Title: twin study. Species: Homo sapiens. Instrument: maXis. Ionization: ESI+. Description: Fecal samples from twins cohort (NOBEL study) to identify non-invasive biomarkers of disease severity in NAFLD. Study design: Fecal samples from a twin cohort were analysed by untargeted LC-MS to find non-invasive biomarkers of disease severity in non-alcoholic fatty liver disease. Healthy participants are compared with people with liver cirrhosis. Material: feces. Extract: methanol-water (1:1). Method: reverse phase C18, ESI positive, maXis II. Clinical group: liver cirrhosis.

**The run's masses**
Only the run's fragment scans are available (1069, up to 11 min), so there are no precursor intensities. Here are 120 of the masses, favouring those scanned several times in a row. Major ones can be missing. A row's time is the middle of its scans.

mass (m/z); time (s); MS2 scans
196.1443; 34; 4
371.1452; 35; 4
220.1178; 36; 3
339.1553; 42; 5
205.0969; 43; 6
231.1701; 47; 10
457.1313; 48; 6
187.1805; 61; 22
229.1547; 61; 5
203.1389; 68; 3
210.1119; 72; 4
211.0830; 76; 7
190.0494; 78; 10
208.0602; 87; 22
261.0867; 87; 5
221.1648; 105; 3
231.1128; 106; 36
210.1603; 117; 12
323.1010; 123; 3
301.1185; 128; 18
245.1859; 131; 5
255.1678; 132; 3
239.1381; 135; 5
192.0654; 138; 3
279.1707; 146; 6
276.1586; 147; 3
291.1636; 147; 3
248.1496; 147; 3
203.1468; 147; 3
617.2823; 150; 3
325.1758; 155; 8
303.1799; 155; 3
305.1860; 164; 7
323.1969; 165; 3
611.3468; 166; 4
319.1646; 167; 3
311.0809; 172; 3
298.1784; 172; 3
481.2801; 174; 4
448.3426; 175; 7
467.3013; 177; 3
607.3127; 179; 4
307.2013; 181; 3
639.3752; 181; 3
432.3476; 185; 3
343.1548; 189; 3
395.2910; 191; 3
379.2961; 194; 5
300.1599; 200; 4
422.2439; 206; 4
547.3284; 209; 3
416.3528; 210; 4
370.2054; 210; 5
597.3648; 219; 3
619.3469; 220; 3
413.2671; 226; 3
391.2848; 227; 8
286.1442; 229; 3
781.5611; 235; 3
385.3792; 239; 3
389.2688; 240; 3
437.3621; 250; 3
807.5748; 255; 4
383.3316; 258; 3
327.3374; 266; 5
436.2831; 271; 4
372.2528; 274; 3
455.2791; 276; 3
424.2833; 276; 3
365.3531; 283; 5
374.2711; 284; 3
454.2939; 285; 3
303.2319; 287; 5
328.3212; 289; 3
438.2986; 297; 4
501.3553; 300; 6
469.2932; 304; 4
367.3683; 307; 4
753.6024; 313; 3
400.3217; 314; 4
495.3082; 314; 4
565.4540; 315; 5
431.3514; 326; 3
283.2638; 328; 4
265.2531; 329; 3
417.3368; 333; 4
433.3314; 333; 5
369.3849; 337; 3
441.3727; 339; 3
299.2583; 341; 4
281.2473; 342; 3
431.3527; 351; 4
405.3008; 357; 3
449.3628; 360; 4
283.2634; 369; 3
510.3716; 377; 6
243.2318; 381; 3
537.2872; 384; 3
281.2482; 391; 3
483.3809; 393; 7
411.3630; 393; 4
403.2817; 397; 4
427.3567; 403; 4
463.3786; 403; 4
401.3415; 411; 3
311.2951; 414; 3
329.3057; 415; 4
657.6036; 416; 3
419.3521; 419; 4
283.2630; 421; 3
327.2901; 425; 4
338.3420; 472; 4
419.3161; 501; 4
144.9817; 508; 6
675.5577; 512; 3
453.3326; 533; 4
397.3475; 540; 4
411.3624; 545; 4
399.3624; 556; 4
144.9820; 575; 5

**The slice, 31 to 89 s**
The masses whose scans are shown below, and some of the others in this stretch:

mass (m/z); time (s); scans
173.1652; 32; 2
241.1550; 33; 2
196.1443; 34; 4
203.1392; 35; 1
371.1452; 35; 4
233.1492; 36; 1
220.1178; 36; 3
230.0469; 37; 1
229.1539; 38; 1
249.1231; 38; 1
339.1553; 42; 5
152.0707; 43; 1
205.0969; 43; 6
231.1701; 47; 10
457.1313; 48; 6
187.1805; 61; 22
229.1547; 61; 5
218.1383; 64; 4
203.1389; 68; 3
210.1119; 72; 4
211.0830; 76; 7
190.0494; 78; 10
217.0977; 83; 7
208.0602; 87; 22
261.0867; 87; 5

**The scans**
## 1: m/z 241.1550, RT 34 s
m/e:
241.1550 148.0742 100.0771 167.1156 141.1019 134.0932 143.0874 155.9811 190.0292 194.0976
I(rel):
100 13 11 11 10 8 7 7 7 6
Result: By mass alone: 141.1019 C7H13N2O+. No formula scored well. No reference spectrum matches.

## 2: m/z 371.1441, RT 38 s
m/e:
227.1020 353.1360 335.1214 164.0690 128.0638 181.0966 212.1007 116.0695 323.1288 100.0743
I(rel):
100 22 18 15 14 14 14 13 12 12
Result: Mass differences fit 2 H2O to 335.1214. No formula scored well. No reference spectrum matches.

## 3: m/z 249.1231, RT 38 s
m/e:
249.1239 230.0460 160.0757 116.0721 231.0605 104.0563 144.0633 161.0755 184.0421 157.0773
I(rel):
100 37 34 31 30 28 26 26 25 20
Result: No formula scored well. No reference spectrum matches.

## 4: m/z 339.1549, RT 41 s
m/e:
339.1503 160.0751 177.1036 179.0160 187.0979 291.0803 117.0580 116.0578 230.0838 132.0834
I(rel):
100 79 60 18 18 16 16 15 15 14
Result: No formula scored well. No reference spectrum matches.

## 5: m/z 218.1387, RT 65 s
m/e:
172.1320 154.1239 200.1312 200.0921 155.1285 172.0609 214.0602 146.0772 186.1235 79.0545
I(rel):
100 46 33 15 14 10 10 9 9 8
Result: Mass differences fit CH2O2 to 172.1320. No formula scored well. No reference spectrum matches.

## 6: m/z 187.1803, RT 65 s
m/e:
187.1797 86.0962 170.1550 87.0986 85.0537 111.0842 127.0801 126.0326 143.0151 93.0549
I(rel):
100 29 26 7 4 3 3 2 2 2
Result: Ion formula C10H23N2O+; adduct and structure open. A better scan would help confirm this.

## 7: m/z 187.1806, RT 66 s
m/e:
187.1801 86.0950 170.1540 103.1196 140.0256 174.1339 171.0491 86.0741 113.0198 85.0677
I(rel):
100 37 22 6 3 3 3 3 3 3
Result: Ion formula C10H23N2O+; adduct and structure open. A better scan would help confirm this.

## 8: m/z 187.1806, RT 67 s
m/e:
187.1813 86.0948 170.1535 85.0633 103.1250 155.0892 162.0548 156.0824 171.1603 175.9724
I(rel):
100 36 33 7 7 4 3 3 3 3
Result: Ion formula C10H23N2O+; adduct and structure open. A better scan would help confirm this.

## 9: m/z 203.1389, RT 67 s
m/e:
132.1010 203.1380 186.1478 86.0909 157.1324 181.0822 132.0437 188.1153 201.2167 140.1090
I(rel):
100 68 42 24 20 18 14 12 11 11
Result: Tentative composition C9H19N2O3+.
Peak formulas, by exact mass: 203.1380 C9H19N2O3+ (precursor); 157.1324 C8H17N2O+ (CH2O2 lost); 132.1010 C6H14NO2+ (C3H5NO lost)

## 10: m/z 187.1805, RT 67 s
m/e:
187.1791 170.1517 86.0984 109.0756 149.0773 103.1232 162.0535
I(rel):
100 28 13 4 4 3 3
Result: Ion formula C10H23N2O+; adduct and structure open. A better scan would help confirm this.

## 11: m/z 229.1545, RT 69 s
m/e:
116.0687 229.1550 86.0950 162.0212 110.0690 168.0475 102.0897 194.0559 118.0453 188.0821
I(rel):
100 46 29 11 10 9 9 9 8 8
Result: C11H21N2O3+; most likely C11H20N2O3 as [M+H]+. No structure assigned. Some main peaks are unassigned, so the spectrum may be mixed.

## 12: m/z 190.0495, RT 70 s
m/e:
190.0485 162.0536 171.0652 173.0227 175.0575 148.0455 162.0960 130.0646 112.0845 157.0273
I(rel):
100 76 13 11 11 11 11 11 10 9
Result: [M+H]+ of C10H7NO3; best candidate, uncertain: Kynurenic acid, O=C(O)c1cc(=O)c2ccccc2[nH]1. A better scan would help confirm this.
Structure candidates for C10H7NO3 [M+H]+, most likely first: Kynurenic acid, O=C(O)c1cc(=O)c2ccccc2[nH]1 0.60; 8-hydroxy-2-quinolinecarboxylic acid, O=C(O)c1ccc2cccc(O)c2n1 0.04; none of these 0.36
Peak formulas, by exact mass: 190.0485 C10H8NO3+ (precursor); 162.0536 C9H8NO2+ (CO lost)

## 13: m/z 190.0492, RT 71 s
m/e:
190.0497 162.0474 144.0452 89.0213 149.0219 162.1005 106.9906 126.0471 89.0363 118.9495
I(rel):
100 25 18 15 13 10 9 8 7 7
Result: Tentative composition C10H8NO3+. A better scan would help confirm this.

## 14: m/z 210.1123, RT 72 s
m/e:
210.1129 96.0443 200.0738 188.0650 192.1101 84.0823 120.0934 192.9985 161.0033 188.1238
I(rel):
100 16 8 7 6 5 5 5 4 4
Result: C11H16NO3+; most likely C11H15NO3 as [M+H]+. No structure assigned.

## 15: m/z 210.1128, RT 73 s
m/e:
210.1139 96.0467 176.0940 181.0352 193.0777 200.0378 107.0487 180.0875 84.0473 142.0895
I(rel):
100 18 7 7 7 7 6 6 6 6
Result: By mass alone: 107.0487 C7H7O+. No formula scored well. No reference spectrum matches.

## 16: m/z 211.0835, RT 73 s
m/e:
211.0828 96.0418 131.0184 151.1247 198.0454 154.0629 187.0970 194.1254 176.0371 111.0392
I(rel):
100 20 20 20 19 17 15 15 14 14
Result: Tentative composition C8H11N4O3+. A better scan would help confirm this.

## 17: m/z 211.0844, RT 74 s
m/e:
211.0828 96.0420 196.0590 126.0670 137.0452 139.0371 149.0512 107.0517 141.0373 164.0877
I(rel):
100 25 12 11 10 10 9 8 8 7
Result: No formula scored well. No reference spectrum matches.

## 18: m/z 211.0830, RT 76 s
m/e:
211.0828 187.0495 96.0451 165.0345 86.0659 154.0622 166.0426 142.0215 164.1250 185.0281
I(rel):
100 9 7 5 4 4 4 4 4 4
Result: Ion formula C8H11N4O3+; adduct and structure open. A better scan would help confirm this.

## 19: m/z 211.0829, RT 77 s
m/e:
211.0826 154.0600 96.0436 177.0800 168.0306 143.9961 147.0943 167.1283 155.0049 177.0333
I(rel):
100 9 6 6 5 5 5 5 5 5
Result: [M+H]+ of C8H10N4O3; best candidate, uncertain: 1,3,7-trimethyluric acid, Cn1c(=O)c2c(nc(O)n2C)n(C)c1=O.

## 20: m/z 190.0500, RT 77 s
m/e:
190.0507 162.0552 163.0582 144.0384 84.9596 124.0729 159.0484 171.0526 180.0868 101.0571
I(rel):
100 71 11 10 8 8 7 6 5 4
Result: [M+H]+ of C10H7NO3; best candidate, uncertain: Kynurenic acid, O=C(O)c1cc(=O)c2ccccc2[nH]1. A better scan would help confirm this.
Structure candidates for C10H7NO3 [M+H]+, most likely first: Kynurenic acid, O=C(O)c1cc(=O)c2ccccc2[nH]1 0.60; 8-hydroxy-2-quinolinecarboxylic acid, O=C(O)c1ccc2cccc(O)c2n1 0.04; none of these 0.36
Peak formulas, by exact mass: 190.0507 C10H8NO3+ (precursor); 162.0552 C9H8NO2+ (CO lost)

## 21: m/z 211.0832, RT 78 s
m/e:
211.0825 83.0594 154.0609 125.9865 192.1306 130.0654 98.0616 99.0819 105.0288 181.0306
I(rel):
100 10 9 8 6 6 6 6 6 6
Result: Tentative composition C8H11N4O3+. A better scan would help confirm this.

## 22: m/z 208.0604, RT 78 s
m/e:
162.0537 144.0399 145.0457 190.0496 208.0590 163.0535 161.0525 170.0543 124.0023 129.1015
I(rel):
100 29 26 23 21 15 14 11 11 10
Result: Tentative composition C10H10NO4+.
Structure candidates for C10H9NO4 [M+H]+, most likely first: 6,8-dihydroxy-3,4-dihydroisoquinoline-3-carboxylic acid, O=C(O)C1Cc2cc(O)cc(O)c2C=N1 0.10; 2-methyl-5,6-dioxo-1,3-dihydroindole-2-carboxylic acid, CC1(C(=O)O)CC2=CC(=O)C(=O)C=C2N1 0.03; none of these 0.87
Peak formulas, by exact mass: 208.0590 C10H10NO4+ (precursor); 190.0496 C10H8NO3+ (H2O lost); 162.0537 C9H8NO2+ (CH2O2 lost)

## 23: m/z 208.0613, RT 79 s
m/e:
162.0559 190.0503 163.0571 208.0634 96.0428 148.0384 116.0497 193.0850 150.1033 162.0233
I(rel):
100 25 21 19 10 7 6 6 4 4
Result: Ion formula C10H10NO4+; adduct and structure open. A better scan would help confirm this.

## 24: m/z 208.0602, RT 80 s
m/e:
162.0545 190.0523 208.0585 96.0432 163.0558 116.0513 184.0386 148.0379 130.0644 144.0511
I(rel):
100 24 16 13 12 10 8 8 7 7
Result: C10H10NO4+; most likely C10H9NO4 as [M+H]+. No structure assigned. A better scan would help confirm this.
Peak formulas, by exact mass: 208.0585 C10H10NO4+ (precursor); 162.0545 C9H8NO2+ (CH2O2 lost); 148.0379 C8H6NO2+ (C2H4O2 lost); 130.0644 C9H8N+ (CH2O4 lost); 96.0432 C5H6NO+ (C5H4O3 lost)

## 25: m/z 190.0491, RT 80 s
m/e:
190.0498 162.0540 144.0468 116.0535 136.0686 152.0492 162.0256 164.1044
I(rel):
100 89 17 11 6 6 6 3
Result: [M+H]+ of C10H7NO3; best candidate, uncertain: Kynurenic acid, O=C(O)c1cc(=O)c2ccccc2[nH]1. A better scan would help confirm this.
Structure candidates for C10H7NO3 [M+H]+, most likely first: Kynurenic acid, O=C(O)c1cc(=O)c2ccccc2[nH]1 0.70; 8-hydroxy-2-quinolinecarboxylic acid, O=C(O)c1ccc2cccc(O)c2n1 0.03; none of these 0.27
Peak formulas, by exact mass: 190.0498 C10H8NO3+ (precursor); 162.0540 C9H8NO2+ (CO lost)

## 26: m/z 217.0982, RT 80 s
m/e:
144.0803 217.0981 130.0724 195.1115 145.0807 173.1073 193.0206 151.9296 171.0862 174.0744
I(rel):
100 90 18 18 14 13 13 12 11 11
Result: Mass differences fit CO2 to 173.1073. By mass alone: 173.1073 C11H13N2+, 144.0803 C10H10N+. No formula scored well. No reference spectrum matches.

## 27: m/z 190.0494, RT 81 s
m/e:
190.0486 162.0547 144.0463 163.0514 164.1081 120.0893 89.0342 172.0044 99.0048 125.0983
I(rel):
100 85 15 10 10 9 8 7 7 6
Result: C10H8NO3+; most likely C10H7NO3 as [M+H]+. No structure assigned. A better scan would help confirm this.
Structure candidates for C10H7NO3 [M+H]+, most likely first: Kynurenic acid, O=C(O)c1cc(=O)c2ccccc2[nH]1 0.11; 8-hydroxy-2-quinolinecarboxylic acid, O=C(O)c1ccc2cccc(O)c2n1 0.04; none of these 0.85
Peak formulas, by exact mass: 190.0486 C10H8NO3+ (precursor); 162.0547 C9H8NO2+ (CO lost)

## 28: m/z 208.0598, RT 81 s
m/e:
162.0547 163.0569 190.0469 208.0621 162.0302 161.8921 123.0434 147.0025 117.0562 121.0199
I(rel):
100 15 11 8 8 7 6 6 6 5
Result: C10H10NO4+; most likely C10H9NO4 as [M+H]+. No structure assigned. A better scan would help confirm this.
Peak formulas, by exact mass: 208.0621 C10H10NO4+ (precursor); 162.0547 C9H8NO2+ (CH2O2 lost); 123.0434 C7H7O2+ (C3H3NO2 lost)

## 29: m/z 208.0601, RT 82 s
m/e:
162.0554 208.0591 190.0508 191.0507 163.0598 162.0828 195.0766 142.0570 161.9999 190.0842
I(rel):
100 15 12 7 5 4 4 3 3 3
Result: C10H10NO4+; most likely C10H9NO4 as [M+H]+. No structure assigned. A better scan would help confirm this.
Peak formulas, by exact mass: 208.0591 C10H10NO4+ (precursor); 162.0554 C9H8NO2+ (CH2O2 lost)

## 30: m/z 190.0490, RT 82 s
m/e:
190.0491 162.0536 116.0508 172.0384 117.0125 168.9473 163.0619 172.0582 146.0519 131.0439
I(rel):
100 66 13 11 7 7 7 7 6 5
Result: Tentative composition C10H8NO3+. A better scan would help confirm this.
Structure candidates for C10H7NO3 [M+H]+, most likely first: Kynurenic acid, O=C(O)c1cc(=O)c2ccccc2[nH]1 0.43; 8-hydroxy-2-quinolinecarboxylic acid, O=C(O)c1ccc2cccc(O)c2n1 0.03; none of these 0.54
Peak formulas, by exact mass: 190.0491 C10H8NO3+ (precursor); 172.0384 C10H6NO2+ (H2O lost); 162.0536 C9H8NO2+ (CO lost)

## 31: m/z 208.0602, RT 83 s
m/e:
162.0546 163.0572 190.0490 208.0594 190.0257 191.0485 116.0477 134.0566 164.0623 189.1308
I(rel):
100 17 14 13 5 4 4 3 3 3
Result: C10H10NO4+; most likely C10H9NO4 as [M+H]+. No structure assigned. A better scan would help confirm this.
Peak formulas, by exact mass: 208.0594 C10H10NO4+ (precursor); 190.0490 C10H8NO3+ (H2O lost); 162.0546 C9H8NO2+ (CH2O2 lost)

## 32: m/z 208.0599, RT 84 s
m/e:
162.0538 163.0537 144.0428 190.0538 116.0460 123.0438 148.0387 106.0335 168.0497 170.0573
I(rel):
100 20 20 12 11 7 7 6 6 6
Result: C10H10NO4+; most likely C10H9NO4 as [M+H]+. No structure assigned. A better scan would help confirm this.
Structure candidates for C10H9NO4 [M+H]+, most likely first: 2-(6-hydroxy-2-oxo-1,3-dihydroindol-3-yl)acetic acid, O=C(O)CC1C(=O)Nc2cc(O)ccc21 0.06; 2-(7-hydroxy-2-oxo-1,3-dihydroindol-3-yl)acetic acid, O=C(O)CC1C(=O)Nc2c(O)cccc21 0.06; 2-(5-hydroxy-2-oxo-1,3-dihydroindol-3-yl)acetic acid, O=C(O)CC1C(=O)Nc2ccc(O)cc21 (in silico) 0.04; none of these 0.84
Peak formulas, by exact mass: 162.0538 C9H8NO2+ (CH2O2 lost); 148.0387 C8H6NO2+ (C2H4O2 lost); 123.0438 C7H7O2+ (C3H3NO2 lost)

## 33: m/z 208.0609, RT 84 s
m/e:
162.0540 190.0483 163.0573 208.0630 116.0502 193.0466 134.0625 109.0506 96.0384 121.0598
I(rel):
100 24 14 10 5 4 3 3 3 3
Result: C10H10NO4+; most likely C10H9NO4 as [M+H]+. No structure assigned. A better scan would help confirm this.
Peak formulas, by exact mass: 190.0483 C10H8NO3+ (H2O lost); 162.0540 C9H8NO2+ (CH2O2 lost)

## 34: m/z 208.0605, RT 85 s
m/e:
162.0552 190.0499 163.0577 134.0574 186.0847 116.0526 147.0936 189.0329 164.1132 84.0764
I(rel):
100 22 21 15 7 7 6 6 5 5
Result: C10H10NO4+; most likely C10H9NO4 as [M+H]+. No structure assigned. A better scan would help confirm this.
Structure candidates for C10H9NO4 [M+H]+, most likely first: 2-(7-hydroxy-2-oxo-1,3-dihydroindol-3-yl)acetic acid, O=C(O)CC1C(=O)Nc2c(O)cccc21 0.12; 2-(6-hydroxy-2-oxo-1,3-dihydroindol-3-yl)acetic acid, O=C(O)CC1C(=O)Nc2cc(O)ccc21 0.04; 2-(5-hydroxy-2-oxo-1,3-dihydroindol-3-yl)acetic acid, O=C(O)CC1C(=O)Nc2ccc(O)cc21 (in silico) 0.03; none of these 0.81
Peak formulas, by exact mass: 190.0499 C10H8NO3+ (H2O lost); 162.0552 C9H8NO2+ (CH2O2 lost)

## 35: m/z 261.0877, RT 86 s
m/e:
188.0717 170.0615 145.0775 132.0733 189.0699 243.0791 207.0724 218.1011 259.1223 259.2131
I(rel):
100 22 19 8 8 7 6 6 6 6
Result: Tentative composition C13H13N2O4+. A better scan would help confirm this.

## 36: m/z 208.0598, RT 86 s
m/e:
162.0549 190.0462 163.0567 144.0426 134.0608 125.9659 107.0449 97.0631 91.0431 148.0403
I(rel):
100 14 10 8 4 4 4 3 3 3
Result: C10H10NO4+; most likely C10H9NO4 as [M+H]+. No structure assigned. A better scan would help confirm this.
Structure candidates for C10H9NO4 [M+H]+, most likely first: 2-(7-hydroxy-2-oxo-1,3-dihydroindol-3-yl)acetic acid, O=C(O)CC1C(=O)Nc2c(O)cccc21 0.12; 2-(6-hydroxy-2-oxo-1,3-dihydroindol-3-yl)acetic acid, O=C(O)CC1C(=O)Nc2cc(O)ccc21 0.04; 2-(5-hydroxy-2-oxo-1,3-dihydroindol-3-yl)acetic acid, O=C(O)CC1C(=O)Nc2ccc(O)cc21 (in silico) 0.03; none of these 0.81
Peak formulas, by exact mass: 162.0549 C9H8NO2+ (CH2O2 lost)

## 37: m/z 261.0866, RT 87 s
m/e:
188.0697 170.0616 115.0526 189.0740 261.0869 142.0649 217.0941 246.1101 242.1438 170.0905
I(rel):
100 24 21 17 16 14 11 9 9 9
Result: C13H13N2O4+; most likely C13H12N2O4 as [M+H]+. No structure assigned.
Structure candidates for C13H12N2O4 [M+H]+, most likely first: O=C(O)C1Cc2c([nH]c3ccccc23)C(C(=O)O)N1 0.32; none of these 0.68
Peak formulas, by exact mass: 261.0869 C13H13N2O4+ (precursor); 188.0697 C11H10NO2+ (C2H3NO2 lost); 142.0649 C10H8N+ (C3H5NO4 lost)

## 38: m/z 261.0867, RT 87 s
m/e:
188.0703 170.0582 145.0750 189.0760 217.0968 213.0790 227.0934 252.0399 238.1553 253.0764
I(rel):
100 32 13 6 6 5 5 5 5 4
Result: Tentative composition C13H13N2O4+. A better scan would help confirm this.
Structure candidates for C13H12N2O4 [M+H]+, most likely first: O=C(O)C1Cc2c([nH]c3ccccc23)C(C(=O)O)N1 0.14; none of these 0.86
Peak formulas, by exact mass: 217.0968 C12H13N2O2+ (CO2 lost); 188.0703 C11H10NO2+ (C2H3NO2 lost); 145.0750 C9H9N2+ (C4H4O4 lost)

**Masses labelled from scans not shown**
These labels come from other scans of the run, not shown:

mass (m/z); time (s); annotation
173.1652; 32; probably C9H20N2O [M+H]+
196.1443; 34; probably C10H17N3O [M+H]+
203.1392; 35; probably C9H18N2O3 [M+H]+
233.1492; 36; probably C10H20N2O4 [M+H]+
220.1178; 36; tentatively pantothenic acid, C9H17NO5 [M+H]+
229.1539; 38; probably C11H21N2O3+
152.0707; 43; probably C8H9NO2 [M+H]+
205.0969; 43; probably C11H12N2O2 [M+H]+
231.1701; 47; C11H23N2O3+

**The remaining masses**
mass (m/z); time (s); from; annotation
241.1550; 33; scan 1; unassigned
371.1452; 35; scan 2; unassigned
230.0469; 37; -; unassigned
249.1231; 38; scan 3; unassigned
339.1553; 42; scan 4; unassigned
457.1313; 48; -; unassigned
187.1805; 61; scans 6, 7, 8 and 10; probably C10H23N2O+
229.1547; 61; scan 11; probably C11H20N2O3 [M+H]+ (the spectrum may be mixed)
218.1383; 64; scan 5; unassigned
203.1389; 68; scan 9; tentatively C9H19N2O3+
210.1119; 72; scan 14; probably C11H15NO3 [M+H]+
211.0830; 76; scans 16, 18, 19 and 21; tentatively 1,3,7-trimethyluric acid, C8H10N4O3 [M+H]+
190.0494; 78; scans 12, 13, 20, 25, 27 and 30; tentatively Kynurenic acid, C10H7NO3 [M+H]+
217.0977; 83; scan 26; unassigned
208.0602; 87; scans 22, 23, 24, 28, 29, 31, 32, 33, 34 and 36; probably C10H9NO4 [M+H]+
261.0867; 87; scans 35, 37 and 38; probably C13H12N2O4 [M+H]+